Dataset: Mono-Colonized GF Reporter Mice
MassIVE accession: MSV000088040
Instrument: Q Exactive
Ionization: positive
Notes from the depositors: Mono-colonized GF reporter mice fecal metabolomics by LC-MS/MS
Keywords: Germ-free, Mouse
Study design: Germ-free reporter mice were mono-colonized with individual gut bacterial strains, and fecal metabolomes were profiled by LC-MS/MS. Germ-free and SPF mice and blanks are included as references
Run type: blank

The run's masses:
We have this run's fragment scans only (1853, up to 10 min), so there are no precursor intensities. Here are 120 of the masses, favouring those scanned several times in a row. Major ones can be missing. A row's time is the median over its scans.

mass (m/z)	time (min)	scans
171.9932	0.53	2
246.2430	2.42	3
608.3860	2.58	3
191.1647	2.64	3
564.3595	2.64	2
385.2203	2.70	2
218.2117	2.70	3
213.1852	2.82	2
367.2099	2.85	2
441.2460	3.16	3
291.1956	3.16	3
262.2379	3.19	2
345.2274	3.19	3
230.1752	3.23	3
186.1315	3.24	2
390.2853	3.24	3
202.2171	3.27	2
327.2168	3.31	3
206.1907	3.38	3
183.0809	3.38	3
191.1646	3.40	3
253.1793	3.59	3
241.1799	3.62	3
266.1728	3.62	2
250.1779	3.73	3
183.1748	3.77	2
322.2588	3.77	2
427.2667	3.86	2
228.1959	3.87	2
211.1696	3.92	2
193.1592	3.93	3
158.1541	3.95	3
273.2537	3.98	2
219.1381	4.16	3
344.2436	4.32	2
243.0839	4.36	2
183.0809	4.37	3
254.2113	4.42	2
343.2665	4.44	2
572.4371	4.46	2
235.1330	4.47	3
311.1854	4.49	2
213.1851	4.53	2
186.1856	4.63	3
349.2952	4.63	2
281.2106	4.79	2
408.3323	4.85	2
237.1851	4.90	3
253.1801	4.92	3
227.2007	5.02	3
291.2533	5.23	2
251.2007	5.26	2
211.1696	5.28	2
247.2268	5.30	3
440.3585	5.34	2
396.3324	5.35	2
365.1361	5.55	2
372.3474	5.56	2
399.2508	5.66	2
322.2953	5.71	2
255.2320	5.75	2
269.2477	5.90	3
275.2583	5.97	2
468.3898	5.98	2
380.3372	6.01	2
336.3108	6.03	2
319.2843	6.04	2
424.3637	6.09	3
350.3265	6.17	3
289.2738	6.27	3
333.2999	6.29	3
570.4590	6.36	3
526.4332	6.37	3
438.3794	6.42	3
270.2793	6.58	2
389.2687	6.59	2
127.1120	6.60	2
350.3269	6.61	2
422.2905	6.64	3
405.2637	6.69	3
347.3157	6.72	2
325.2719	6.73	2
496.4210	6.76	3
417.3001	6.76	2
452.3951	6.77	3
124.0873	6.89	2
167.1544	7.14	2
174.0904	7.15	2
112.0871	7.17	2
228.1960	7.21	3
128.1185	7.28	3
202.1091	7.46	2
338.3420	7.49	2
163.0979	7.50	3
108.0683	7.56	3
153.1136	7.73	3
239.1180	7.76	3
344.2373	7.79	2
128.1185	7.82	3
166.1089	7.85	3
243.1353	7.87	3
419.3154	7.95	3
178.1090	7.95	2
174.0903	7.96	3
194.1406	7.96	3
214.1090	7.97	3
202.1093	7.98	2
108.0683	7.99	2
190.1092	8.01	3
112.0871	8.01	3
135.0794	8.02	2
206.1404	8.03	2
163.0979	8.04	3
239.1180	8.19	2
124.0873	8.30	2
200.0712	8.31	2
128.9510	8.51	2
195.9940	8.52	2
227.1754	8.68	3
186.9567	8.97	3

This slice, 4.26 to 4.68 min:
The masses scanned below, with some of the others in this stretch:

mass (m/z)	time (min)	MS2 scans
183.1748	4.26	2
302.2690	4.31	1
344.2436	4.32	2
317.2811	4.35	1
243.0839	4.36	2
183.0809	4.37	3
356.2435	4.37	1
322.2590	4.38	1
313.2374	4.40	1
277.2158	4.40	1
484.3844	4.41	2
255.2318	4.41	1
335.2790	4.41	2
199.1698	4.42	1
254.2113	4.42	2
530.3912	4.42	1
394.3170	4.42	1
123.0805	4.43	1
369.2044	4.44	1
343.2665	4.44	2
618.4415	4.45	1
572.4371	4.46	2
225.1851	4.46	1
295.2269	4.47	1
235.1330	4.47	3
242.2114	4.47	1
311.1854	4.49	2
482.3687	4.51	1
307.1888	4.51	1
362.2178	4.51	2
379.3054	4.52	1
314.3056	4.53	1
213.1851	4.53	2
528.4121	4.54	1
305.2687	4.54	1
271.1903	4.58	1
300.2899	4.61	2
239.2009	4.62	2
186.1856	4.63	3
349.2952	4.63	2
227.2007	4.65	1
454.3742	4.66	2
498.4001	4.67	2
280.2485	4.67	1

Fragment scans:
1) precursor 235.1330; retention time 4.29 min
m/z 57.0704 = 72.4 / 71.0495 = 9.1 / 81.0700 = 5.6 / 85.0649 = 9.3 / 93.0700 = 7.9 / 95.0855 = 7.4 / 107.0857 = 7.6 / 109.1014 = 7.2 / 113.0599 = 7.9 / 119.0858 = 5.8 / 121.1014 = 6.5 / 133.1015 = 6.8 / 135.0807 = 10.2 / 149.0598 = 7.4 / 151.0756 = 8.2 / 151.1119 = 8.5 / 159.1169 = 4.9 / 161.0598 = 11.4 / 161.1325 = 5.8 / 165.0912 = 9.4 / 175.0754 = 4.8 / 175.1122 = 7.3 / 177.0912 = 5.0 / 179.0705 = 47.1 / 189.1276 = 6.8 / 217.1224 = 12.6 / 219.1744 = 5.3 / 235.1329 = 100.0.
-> Ion formula C14H19O3+; adduct and structure open. (p = 1.00).
Peak formulas, by exact mass:
  235.1329: C14H19O3+ precursor
  217.1224: C14H17O2+ (H2O lost)
  189.1276: C13H17O+ (CH2O2 lost)
  179.0705: C10H11O3+ (C4H8 lost)
  177.0912: C11H13O2+ (C3H6O lost)
  175.1122: C12H15O+ (C2H4O2 lost)
  175.0754: C11H11O2+ (C3H8O lost)
  165.0912: C10H13O2+ (C4H6O lost)
  161.1325: C12H17+ (C2H2O3 lost)
  161.0598: C10H9O2+ (C4H10O lost)
  159.1169: C12H15+ (C2H4O3 lost)
  151.1119: C10H15O+ (C4H4O2 lost)
  151.0756: C9H11O2+ (C5H8O lost)
  149.0598: C9H9O2+ (C5H10O lost)
  135.0807: C9H11O+
  133.1015: C10H13+
  119.0858: C9H11+
  113.0599: C6H9O2+
  109.1014: C8H13+
  107.0857: C8H11+
  95.0855: C7H11+
  93.0700: C7H9+
  85.0649: C5H9O+
  81.0700: C6H9+
  71.0495: C4H7O+
  57.0704: C4H9+

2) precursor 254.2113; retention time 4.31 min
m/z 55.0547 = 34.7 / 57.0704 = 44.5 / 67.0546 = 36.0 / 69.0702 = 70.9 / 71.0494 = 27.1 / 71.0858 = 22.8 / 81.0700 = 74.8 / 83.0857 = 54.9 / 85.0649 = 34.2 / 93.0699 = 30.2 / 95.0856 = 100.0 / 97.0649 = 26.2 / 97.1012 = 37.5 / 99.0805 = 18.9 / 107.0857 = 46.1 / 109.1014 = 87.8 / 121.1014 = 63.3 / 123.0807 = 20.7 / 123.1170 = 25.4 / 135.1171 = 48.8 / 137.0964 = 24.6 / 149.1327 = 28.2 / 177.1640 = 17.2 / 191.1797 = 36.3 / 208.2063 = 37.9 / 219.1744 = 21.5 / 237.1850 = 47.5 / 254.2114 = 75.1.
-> Ion formula C15H28NO2+; adduct and structure open. (p = 0.99).
Peak formulas, by exact mass:
  254.2114: C15H28NO2+ precursor
  237.1850: C15H25O2+ (NH3 lost)
  219.1744: C15H23O+ (H2O + NH3 lost)
  208.2063: C14H26N+ (CH2O2 lost)
  191.1797: C14H23+ (CH5NO2 lost)
  177.1640: C13H21+ (C2H7NO2 lost)
  149.1327: C11H17+
  137.0964: C9H13O+
  135.1171: C10H15+
  123.1170: C9H15+
  123.0807: C8H11O+
  109.1014: C8H13+
  107.0857: C8H11+
  99.0805: C6H11O+
  97.1012: C7H13+
  97.0649: C6H9O+
  95.0856: C7H11+
  93.0699: C7H9+
  85.0649: C5H9O+
  83.0857: C6H11+
  81.0700: C6H9+
  71.0858: C5H11+
  71.0494: C4H7O+
  69.0702: C5H9+
  67.0546: C5H7+
  57.0704: C4H9+
  55.0547: C4H7+

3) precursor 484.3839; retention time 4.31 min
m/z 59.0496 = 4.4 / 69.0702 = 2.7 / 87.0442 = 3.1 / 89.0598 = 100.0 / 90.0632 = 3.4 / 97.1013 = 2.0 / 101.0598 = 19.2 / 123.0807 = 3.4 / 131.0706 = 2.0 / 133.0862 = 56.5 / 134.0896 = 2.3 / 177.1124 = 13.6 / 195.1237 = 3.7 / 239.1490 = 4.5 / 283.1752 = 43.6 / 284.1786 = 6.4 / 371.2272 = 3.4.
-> Likely formula C24H50O8 ([M+NH4]+, ion C24H54NO8+). (p = 0.95).
Chance of each structure for C24H50O8 [M+NH4]+:
  OCCCCCCCCCCCCOCCOCCOCCOCCOCCOCCO, p=0.26
  CCCCCCCCCCC(O)COCCOCCOCCOCCOCCOCCO, p=0.06
  not listed, p=0.68
Peak formulas, by exact mass:
  283.1752: C12H27O7+
  239.1490: C10H23O6+
  177.1124: C8H17O4+
  133.0862: C6H13O3+
  101.0598: C5H9O2+
  89.0598: C4H9O2+
  59.0496: C3H7O+

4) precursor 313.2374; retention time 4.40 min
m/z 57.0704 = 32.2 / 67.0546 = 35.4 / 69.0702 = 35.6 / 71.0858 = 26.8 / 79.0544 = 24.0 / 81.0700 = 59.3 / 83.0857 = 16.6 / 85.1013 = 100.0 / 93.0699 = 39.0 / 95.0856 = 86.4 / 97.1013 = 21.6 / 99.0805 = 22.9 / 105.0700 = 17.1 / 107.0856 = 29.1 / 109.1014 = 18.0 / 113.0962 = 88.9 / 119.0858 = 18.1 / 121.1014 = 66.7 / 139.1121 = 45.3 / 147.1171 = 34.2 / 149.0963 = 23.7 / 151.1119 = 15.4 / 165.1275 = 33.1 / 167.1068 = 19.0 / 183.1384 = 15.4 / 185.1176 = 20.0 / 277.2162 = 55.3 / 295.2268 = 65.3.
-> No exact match. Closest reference: FA 18:1;O2 ([M+H-H2O]+ 297.2424), shifted by +15.9949 (+O). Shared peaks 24, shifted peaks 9. Ion formula C18H33O4+. Reads as an extra oxygen (hydroxylated or oxidized form). The scaffold is a hypothesis.
Peak formulas, by exact mass:
  295.2268: C18H31O3+ (H2O lost)
  277.2162: C18H29O2+ (2 H2O lost)
  183.1384: C11H19O2+
  167.1068: C10H15O2+
  165.1275: C11H17O+
  151.1119: C10H15O+
  149.0963: C10H13O+
  147.1171: C11H15+
  139.1121: C9H15O+
  119.0858: C9H11+
  113.0962: C7H13O+
  109.1014: C8H13+
  107.0856: C8H11+
  105.0700: C8H9+
  99.0805: C6H11O+
  97.1013: C7H13+
  95.0856: C7H11+
  93.0699: C7H9+
  85.1013: C6H13+
  83.0857: C6H11+
  81.0700: C6H9+
  79.0544: C6H7+
  71.0858: C5H11+
  69.0702: C5H9+
  67.0546: C5H7+
  57.0704: C4H9+

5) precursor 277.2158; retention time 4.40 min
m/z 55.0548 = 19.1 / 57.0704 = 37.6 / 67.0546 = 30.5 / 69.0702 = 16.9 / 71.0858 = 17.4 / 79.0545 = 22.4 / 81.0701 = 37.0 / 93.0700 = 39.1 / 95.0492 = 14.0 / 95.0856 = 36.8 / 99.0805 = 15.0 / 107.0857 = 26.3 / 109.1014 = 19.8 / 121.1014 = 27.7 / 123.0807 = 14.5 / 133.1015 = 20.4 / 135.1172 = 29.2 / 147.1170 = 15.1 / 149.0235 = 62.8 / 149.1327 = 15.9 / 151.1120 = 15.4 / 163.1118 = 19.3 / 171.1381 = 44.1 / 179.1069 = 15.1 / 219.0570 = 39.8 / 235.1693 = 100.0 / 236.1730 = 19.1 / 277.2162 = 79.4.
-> Ion formula C18H29O2+; adduct and structure open. (p = 1.00).
Peak formulas, by exact mass:
  277.2162: C18H29O2+ precursor
  235.1693: C15H23O2+ (C3H6 lost)
  179.1069: C11H15O2+ (C7H14 lost)
  171.1381: C10H19O2+
  163.1118: C11H15O+
  151.1120: C10H15O+
  149.1327: C11H17+
  147.1170: C11H15+
  135.1172: C10H15+
  133.1015: C10H13+
  123.0807: C8H11O+
  109.1014: C8H13+
  107.0857: C8H11+
  99.0805: C6H11O+
  95.0856: C7H11+
  95.0492: C6H7O+
  93.0700: C7H9+
  81.0701: C6H9+
  79.0545: C6H7+
  71.0858: C5H11+
  69.0702: C5H9+
  67.0546: C5H7+
  57.0704: C4H9+
  55.0548: C4H7+

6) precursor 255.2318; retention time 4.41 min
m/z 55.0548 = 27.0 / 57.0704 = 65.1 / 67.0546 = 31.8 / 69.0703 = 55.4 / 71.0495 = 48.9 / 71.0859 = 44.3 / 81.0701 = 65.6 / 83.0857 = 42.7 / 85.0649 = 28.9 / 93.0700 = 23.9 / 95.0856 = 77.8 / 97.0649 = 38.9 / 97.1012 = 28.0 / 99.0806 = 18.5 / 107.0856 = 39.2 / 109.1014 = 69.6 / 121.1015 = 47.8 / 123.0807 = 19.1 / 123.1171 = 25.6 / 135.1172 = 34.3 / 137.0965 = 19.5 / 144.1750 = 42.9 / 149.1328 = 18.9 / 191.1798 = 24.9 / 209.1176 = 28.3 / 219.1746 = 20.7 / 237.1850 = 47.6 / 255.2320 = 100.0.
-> Likely formula C16H30O2 ([M+H]+, ion C16H31O2+). (p = 0.84).
Peak formulas, by exact mass:
  255.2320: C16H31O2+ precursor
  191.1798: C14H23+
  137.0965: C9H13O+
  135.1172: C10H15+
  123.1171: C9H15+
  123.0807: C8H11O+
  109.1014: C8H13+
  107.0856: C8H11+
  99.0806: C6H11O+
  97.1012: C7H13+
  97.0649: C6H9O+
  95.0856: C7H11+
  93.0700: C7H9+
  85.0649: C5H9O+
  83.0857: C6H11+
  81.0701: C6H9+
  71.0859: C5H11+
  71.0495: C4H7O+
  69.0703: C5H9+
  67.0546: C5H7+
  57.0704: C4H9+
  55.0548: C4H7+

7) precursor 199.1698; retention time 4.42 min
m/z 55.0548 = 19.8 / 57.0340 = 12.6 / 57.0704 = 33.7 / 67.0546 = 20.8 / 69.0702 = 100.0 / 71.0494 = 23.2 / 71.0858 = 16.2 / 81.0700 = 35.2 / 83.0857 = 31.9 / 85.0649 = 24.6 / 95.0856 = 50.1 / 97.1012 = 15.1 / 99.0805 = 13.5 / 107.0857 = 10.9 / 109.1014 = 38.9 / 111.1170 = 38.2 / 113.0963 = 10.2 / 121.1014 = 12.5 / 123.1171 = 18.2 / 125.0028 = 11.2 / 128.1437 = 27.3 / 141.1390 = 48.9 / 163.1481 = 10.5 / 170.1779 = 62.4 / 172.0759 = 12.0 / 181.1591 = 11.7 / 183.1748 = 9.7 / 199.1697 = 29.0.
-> Ion formula C12H23O2+; adduct and structure open. Possibly formed in the source. (p = 0.97).
Peak formulas, by exact mass:
  199.1697: C12H23O2+ precursor
  181.1591: C12H21O+ (H2O lost)
  163.1481: C12H19+ (2 H2O lost)
  123.1171: C9H15+ (C3H8O2 lost)
  113.0963: C7H13O+ (C5H10O lost)
  111.1170: C8H15+ (C4H8O2 lost)
  109.1014: C8H13+ (C4H10O2 lost)
  107.0857: C8H11+
  99.0805: C6H11O+
  97.1012: C7H13+
  95.0856: C7H11+
  85.0649: C5H9O+
  83.0857: C6H11+
  81.0700: C6H9+
  71.0858: C5H11+
  71.0494: C4H7O+
  69.0702: C5H9+
  67.0546: C5H7+
  57.0704: C4H9+
  57.0340: C3H5O+
  55.0548: C4H7+

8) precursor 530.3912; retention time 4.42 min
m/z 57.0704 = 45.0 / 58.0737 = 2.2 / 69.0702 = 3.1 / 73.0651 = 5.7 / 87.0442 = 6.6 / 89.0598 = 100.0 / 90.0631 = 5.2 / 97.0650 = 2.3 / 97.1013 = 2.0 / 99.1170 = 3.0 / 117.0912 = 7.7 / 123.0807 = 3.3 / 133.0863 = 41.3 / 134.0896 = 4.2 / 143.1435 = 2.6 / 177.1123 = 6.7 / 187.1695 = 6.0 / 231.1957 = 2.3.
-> [M+NH4]+ of C25H52O10; best candidate, uncertain: CCCCCCCOCCOCCOCCOCCOCCOCCOCCOCCOCCO. (p = 0.63). Class: Organooxygen compounds.
Chance of each structure for C25H52O10 [M+NH4]+:
  CCCCCCCOCCOCCOCCOCCOCCOCCOCCOCCOCCO, p=0.63
  not listed, p=0.37
Peak formulas, by exact mass:
  187.1695: C11H23O2+
  177.1123: C8H17O4+
  133.0863: C6H13O3+
  117.0912: C6H13O2+
  89.0598: C4H9O2+
  87.0442: C4H7O2+
  73.0651: C4H9O+
  57.0704: C4H9+

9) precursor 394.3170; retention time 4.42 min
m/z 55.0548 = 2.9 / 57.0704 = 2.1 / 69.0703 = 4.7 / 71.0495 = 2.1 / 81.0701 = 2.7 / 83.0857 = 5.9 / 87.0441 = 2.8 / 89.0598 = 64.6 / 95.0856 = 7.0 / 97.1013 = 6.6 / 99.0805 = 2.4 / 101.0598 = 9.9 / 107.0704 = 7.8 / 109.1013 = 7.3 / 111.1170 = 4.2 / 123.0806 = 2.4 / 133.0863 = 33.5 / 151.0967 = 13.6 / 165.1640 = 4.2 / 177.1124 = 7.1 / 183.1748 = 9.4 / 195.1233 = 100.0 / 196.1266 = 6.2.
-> Likely formula C20H40O6 ([M+NH4]+, ion C20H44NO6+). (p = 0.94).
Peak formulas, by exact mass:
  195.1233: C8H19O5+
  183.1748: C12H23O+
  177.1124: C8H17O4+
  165.1640: C12H21+
  151.0967: C6H15O4+
  133.0863: C6H13O3+
  111.1170: C8H15+
  109.1013: C8H13+
  107.0704: C4H11O3+
  101.0598: C5H9O2+
  97.1013: C7H13+
  95.0856: C7H11+
  89.0598: C4H9O2+
  83.0857: C6H11+
  69.0703: C5H9+

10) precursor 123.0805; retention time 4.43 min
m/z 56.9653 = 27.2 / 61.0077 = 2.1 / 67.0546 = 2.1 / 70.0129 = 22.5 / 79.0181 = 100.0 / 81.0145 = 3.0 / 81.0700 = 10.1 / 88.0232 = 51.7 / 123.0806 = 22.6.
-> Likely formula C8H10O ([M+H]+, ion C8H11O+). (p = 0.99).
Peak formulas, by exact mass:
  123.0806: C8H11O+ precursor
  81.0700: C6H9+ (C2H2O lost)
  79.0181: C5H3O+ (C3H8 lost)

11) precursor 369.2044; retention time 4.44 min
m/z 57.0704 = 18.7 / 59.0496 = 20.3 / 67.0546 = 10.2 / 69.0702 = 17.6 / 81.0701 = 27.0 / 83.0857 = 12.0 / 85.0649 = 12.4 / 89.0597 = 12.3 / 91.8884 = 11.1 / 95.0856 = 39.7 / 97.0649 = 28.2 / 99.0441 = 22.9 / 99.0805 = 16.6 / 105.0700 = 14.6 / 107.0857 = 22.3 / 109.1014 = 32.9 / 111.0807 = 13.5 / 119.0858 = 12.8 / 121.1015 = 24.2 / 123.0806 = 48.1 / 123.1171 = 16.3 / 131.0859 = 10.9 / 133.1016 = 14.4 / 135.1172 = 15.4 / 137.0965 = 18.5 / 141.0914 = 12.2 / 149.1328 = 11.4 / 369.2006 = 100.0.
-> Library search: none. No confident formula. By mass alone: 149.1328 C11H17+, 141.0914 C8H13O2+, 137.0965 C9H13O+, 135.1172 C10H15+, 133.1016 C10H13+, 131.0859 C10H11+, 123.1171 C9H15+, 123.0806 C8H11O+, 119.0858 C9H11+, 111.0807 C7H11O+, 109.1014 C8H13+, 107.0857 C8H11+, 105.0700 C8H9+, 99.0805 C6H11O+, 99.0441 C5H7O2+, 97.0649 C6H9O+, 95.0856 C7H11+, 89.0597 C4H9O2+, 85.0649 C5H9O+, 83.0857 C6H11+, 81.0701 C6H9+, 69.0702 C5H9+, 67.0546 C5H7+, 59.0496 C3H7O+, 57.0704 C4H9+. Often a marker: 89.0597 (polyethylene glycol unit); isomers are possible.

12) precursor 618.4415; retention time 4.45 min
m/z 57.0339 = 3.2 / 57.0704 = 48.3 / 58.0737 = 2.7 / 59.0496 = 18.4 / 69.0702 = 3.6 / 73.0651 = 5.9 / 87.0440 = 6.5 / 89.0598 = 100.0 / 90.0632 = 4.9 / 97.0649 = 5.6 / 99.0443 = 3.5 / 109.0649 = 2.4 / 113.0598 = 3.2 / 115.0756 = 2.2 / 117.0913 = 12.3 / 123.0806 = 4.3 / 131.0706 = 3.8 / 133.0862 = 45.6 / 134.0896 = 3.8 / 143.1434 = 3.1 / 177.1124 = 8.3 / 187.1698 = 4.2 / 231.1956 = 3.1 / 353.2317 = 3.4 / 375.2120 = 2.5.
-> [M+NH4]+ of C29H60O12; best candidate, uncertain: CCCCCCCOCCOCCOCCOCCOCCOCCOCCOCCOCCOCCOCCO. (p = 0.61). Class: Organooxygen compounds.
Chance of each structure for C29H60O12 [M+NH4]+:
  CCCCCCCOCCOCCOCCOCCOCCOCCOCCOCCOCCOCCOCCO, p=0.61
  not listed, p=0.39
Peak formulas, by exact mass:
  187.1698: C11H23O2+
  177.1124: C8H17O4+
  133.0862: C6H13O3+
  123.0806: C8H11O+
  117.0913: C6H13O2+
  97.0649: C6H9O+
  89.0598: C4H9O2+
  87.0440: C4H7O2+
  73.0651: C4H9O+
  59.0496: C3H7O+
  57.0704: C4H9+

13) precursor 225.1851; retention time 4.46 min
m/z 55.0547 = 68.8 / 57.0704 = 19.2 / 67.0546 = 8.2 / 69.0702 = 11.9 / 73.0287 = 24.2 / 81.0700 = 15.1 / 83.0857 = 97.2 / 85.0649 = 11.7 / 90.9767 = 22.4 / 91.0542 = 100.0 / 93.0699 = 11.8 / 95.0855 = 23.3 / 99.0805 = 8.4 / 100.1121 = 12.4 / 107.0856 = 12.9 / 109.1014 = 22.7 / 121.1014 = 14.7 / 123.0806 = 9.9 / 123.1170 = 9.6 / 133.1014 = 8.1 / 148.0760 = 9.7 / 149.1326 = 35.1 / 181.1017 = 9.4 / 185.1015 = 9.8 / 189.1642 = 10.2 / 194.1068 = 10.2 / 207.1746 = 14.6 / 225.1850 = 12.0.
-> Ion formula C14H25O2+; adduct and structure open. (p = 0.99).
Peak formulas, by exact mass:
  225.1850: C14H25O2+ precursor
  207.1746: C14H23O+ (H2O lost)
  189.1642: C14H21+ (2 H2O lost)
  149.1326: C11H17+ (C3H8O2 lost)
  123.1170: C9H15+
  123.0806: C8H11O+
  109.1014: C8H13+
  107.0856: C8H11+
  99.0805: C6H11O+
  95.0855: C7H11+
  93.0699: C7H9+
  91.0542: C7H7+
  85.0649: C5H9O+
  83.0857: C6H11+
  81.0700: C6H9+
  73.0287: C3H5O2+
  69.0702: C5H9+
  67.0546: C5H7+
  57.0704: C4H9+
  55.0547: C4H7+

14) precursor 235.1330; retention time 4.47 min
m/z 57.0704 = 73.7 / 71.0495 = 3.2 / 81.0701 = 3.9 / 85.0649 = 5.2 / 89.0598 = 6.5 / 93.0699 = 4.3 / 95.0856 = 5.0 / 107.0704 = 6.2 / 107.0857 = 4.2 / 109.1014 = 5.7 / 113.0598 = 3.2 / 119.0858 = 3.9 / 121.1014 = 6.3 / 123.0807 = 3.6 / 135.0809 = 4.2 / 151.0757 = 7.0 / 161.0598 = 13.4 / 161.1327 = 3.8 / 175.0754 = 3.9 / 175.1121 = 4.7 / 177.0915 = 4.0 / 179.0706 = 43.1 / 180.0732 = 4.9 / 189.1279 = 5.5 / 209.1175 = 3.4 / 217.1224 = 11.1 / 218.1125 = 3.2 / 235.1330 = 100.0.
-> Ion formula C14H19O3+; adduct and structure open. (p = 1.00).
Peak formulas, by exact mass:
  235.1330: C14H19O3+ precursor
  217.1224: C14H17O2+ (H2O lost)
  209.1175: C12H17O3+ (C2H2 lost)
  189.1279: C13H17O+ (CH2O2 lost)
  179.0706: C10H11O3+ (C4H8 lost)
  177.0915: C11H13O2+ (C3H6O lost)
  175.1121: C12H15O+ (C2H4O2 lost)
  175.0754: C11H11O2+ (C3H8O lost)
  161.1327: C12H17+ (C2H2O3 lost)
  161.0598: C10H9O2+ (C4H10O lost)
  151.0757: C9H11O2+ (C5H8O lost)
  135.0809: C9H11O+
  123.0807: C8H11O+
  119.0858: C9H11+
  113.0598: C6H9O2+
  109.1014: C8H13+
  107.0857: C8H11+
  107.0704: C4H11O3+
  95.0856: C7H11+
  93.0699: C7H9+
  85.0649: C5H9O+
  81.0701: C6H9+
  71.0495: C4H7O+
  57.0704: C4H9+

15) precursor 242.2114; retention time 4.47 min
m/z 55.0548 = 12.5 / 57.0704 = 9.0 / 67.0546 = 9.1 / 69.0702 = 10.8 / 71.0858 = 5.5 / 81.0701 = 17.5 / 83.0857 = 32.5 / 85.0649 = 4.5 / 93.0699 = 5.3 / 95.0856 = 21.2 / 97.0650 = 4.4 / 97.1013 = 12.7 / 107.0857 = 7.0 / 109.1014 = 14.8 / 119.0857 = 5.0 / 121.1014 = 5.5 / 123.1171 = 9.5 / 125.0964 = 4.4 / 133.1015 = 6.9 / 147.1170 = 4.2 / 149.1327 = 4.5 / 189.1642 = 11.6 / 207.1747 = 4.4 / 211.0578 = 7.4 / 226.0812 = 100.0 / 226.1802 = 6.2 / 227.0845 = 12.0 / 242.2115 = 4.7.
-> Ion formula C14H28NO2+; adduct and structure open. (p = 0.99).
Peak formulas, by exact mass:
  242.2115: C14H28NO2+ precursor
  226.1802: C13H24NO2+ (CH4 lost)
  207.1747: C14H23O+ (H2O + NH3 lost)
  189.1642: C14H21+ (2 H2O + NH3 lost)
  149.1327: C11H17+
  147.1170: C11H15+
  133.1015: C10H13+
  125.0964: C8H13O+
  123.1171: C9H15+
  119.0857: C9H11+
  109.1014: C8H13+
  107.0857: C8H11+
  97.1013: C7H13+
  97.0650: C6H9O+
  95.0856: C7H11+
  93.0699: C7H9+
  85.0649: C5H9O+
  83.0857: C6H11+
  81.0701: C6H9+
  71.0858: C5H11+
  69.0702: C5H9+
  67.0546: C5H7+
  57.0704: C4H9+
  55.0548: C4H7+

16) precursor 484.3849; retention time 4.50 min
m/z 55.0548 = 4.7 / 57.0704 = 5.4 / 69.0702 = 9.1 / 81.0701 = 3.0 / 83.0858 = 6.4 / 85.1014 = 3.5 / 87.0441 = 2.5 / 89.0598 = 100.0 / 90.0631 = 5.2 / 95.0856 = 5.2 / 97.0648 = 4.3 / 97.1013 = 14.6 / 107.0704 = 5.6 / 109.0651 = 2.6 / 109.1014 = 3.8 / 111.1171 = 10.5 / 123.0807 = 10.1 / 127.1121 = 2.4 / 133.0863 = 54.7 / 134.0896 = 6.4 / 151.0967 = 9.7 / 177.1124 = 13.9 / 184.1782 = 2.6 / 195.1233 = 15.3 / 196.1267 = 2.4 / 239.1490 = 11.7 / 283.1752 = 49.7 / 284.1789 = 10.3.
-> Likely formula C24H50O8 ([M+NH4]+, ion C24H54NO8+). (p = 0.94).
Chance of each structure for C24H50O8 [M+NH4]+:
  OCCCCCCCCCCCCOCCOCCOCCOCCOCCOCCO, p=0.26
  CCCCCCCCCCC(O)COCCOCCOCCOCCOCCOCCO, p=0.06
  not listed, p=0.68
Peak formulas, by exact mass:
  283.1752: C12H27O7+
  239.1490: C10H23O6+
  195.1233: C8H19O5+
  177.1124: C8H17O4+
  151.0967: C6H15O4+
  133.0863: C6H13O3+
  123.0807: C8H11O+
  111.1171: C8H15+
  107.0704: C4H11O3+
  97.1013: C7H13+
  97.0648: C6H9O+
  95.0856: C7H11+
  89.0598: C4H9O2+
  83.0858: C6H11+
  69.0702: C5H9+
  57.0704: C4H9+
  55.0548: C4H7+

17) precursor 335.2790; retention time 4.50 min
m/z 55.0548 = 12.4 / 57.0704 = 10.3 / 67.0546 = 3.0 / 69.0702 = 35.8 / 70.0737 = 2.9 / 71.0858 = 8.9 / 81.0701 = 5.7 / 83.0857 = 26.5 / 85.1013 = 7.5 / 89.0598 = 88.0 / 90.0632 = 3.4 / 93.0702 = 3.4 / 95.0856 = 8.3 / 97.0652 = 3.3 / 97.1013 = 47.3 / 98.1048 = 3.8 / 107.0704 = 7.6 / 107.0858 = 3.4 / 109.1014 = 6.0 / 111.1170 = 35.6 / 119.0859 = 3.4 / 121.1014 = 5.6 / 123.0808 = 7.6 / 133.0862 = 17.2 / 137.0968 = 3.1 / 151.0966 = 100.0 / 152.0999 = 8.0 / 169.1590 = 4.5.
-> Likely formula C18H38O5 ([M+H]+, ion C18H39O5+). (p = 0.99).
Chance of each structure for C18H38O5 [M+H]+:
  12-[2-[2-(2-hydroxyethoxy)ethoxy]ethoxy]dodecan-1-ol, OCCCCCCCCCCCCOCCOCCOCCO, p=0.08
  1-[2-[2-(2-hydroxyethoxy)ethoxy]ethoxy]dodecan-2-ol, CCCCCCCCCCC(O)COCCOCCOCCO, p=0.07
  CCCCCCCCCCCC(O)OCCOCCOCCO (in silico), p=0.03
  not listed, p=0.82
Peak formulas, by exact mass:
  169.1590: C11H21O+
  151.0966: C6H15O4+
  123.0808: C8H11O+
  111.1170: C8H15+
  109.1014: C8H13+
  107.0704: C4H11O3+
  97.1013: C7H13+
  95.0856: C7H11+
  85.1013: C6H13+
  83.0857: C6H11+
  81.0701: C6H9+
  71.0858: C5H11+
  69.0702: C5H9+
  57.0704: C4H9+
  55.0548: C4H7+

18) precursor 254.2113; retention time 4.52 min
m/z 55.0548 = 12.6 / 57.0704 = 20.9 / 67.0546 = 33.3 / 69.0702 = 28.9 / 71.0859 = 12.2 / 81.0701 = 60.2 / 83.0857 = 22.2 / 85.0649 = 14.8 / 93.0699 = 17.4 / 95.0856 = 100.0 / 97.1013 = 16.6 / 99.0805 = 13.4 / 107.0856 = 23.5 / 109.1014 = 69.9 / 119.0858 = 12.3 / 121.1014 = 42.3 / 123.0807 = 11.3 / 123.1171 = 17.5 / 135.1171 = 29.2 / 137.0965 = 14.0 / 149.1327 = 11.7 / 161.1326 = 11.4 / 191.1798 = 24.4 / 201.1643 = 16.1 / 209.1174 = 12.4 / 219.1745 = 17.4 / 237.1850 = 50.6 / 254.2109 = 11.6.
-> Ion formula C15H28NO2+; adduct and structure open. (p = 1.00).
Peak formulas, by exact mass:
  254.2109: C15H28NO2+ precursor
  237.1850: C15H25O2+ (NH3 lost)
  219.1745: C15H23O+ (H2O + NH3 lost)
  201.1643: C15H21+ (2 H2O + NH3 lost)
  191.1798: C14H23+ (CH5NO2 lost)
  161.1326: C12H17+
  149.1327: C11H17+
  137.0965: C9H13O+
  135.1171: C10H15+
  123.1171: C9H15+
  123.0807: C8H11O+
  119.0858: C9H11+
  109.1014: C8H13+
  107.0856: C8H11+
  99.0805: C6H11O+
  97.1013: C7H13+
  95.0856: C7H11+
  93.0699: C7H9+
  85.0649: C5H9O+
  83.0857: C6H11+
  81.0701: C6H9+
  71.0859: C5H11+
  69.0702: C5H9+
  67.0546: C5H7+
  57.0704: C4H9+
  55.0548: C4H7+

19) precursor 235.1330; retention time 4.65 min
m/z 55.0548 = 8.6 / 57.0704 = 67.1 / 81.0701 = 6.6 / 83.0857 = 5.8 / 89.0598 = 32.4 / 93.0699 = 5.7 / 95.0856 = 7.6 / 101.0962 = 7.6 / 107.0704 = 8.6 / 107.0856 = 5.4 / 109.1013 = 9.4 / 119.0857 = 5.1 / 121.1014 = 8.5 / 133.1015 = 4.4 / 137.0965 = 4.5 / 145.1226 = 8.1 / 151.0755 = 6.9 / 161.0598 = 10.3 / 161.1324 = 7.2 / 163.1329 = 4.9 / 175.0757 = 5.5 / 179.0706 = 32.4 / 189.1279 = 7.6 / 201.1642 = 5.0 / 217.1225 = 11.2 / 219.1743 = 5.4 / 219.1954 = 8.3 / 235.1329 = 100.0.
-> Ion formula C14H19O3+; adduct and structure open. (p = 0.99).
Peak formulas, by exact mass:
  235.1329: C14H19O3+ precursor
  217.1225: C14H17O2+ (H2O lost)
  189.1279: C13H17O+ (CH2O2 lost)
  179.0706: C10H11O3+ (C4H8 lost)
  175.0757: C11H11O2+ (C3H8O lost)
  161.1324: C12H17+ (C2H2O3 lost)
  161.0598: C10H9O2+ (C4H10O lost)
  151.0755: C9H11O2+ (C5H8O lost)
  137.0965: C9H13O+ (C5H6O2 lost)
  133.1015: C10H13+
  119.0857: C9H11+
  109.1013: C8H13+
  107.0856: C8H11+
  107.0704: C4H11O3+
  101.0962: C6H13O+
  95.0856: C7H11+
  93.0699: C7H9+
  83.0857: C6H11+
  81.0701: C6H9+
  57.0704: C4H9+
  55.0548: C4H7+

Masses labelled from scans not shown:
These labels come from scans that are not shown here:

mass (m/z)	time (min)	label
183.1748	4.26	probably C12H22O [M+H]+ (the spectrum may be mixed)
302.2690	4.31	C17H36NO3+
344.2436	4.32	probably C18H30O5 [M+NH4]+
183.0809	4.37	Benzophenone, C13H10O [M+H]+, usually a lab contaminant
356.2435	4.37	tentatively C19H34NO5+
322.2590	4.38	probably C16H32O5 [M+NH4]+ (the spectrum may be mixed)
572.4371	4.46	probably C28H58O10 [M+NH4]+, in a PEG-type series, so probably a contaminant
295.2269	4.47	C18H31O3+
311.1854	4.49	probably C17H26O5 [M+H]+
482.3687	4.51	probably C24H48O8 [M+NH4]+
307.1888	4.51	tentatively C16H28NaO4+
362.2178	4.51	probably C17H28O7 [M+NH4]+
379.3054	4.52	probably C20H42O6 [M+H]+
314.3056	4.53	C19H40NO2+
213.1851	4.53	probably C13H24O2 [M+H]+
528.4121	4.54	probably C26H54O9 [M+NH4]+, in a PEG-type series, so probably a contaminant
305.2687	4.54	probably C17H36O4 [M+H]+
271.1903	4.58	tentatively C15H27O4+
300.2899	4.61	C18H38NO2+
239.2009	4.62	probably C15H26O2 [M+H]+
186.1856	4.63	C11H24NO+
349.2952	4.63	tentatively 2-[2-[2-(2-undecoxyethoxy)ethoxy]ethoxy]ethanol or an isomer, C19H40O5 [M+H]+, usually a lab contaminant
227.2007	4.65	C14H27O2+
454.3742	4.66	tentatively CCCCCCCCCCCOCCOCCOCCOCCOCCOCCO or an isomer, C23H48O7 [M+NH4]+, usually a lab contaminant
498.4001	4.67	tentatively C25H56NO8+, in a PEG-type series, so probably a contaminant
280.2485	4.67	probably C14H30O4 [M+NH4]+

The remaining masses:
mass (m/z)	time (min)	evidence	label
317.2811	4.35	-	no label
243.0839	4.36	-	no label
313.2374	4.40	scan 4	C18H33O4+
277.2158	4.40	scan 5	C18H29O2+
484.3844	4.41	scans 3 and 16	probably C24H50O8 [M+NH4]+, in a PEG-type series, so probably a contaminant
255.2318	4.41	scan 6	probably C16H30O2 [M+H]+
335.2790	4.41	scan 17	probably C18H38O5 [M+H]+
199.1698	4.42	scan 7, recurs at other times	C12H23O2+ (perhaps background, or a peak's tail)
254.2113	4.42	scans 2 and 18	C15H28NO2+
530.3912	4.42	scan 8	tentatively CCCCCCCOCCOCCOCCOCCOCCOCCOCCOCCOCCO, C25H52O10 [M+NH4]+, usually a lab contaminant
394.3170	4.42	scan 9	probably C20H40O6 [M+NH4]+
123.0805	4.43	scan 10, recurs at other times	probably C8H10O [M+H]+ (perhaps background, or a peak's tail)
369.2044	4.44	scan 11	no label
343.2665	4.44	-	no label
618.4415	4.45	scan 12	tentatively CCCCCCCOCCOCCOCCOCCOCCOCCOCCOCCOCCOCCOCCO, C29H60O12 [M+NH4]+, usually a lab contaminant
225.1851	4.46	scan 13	C14H25O2+
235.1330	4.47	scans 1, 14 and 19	C14H19O3+
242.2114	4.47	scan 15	C14H28NO2+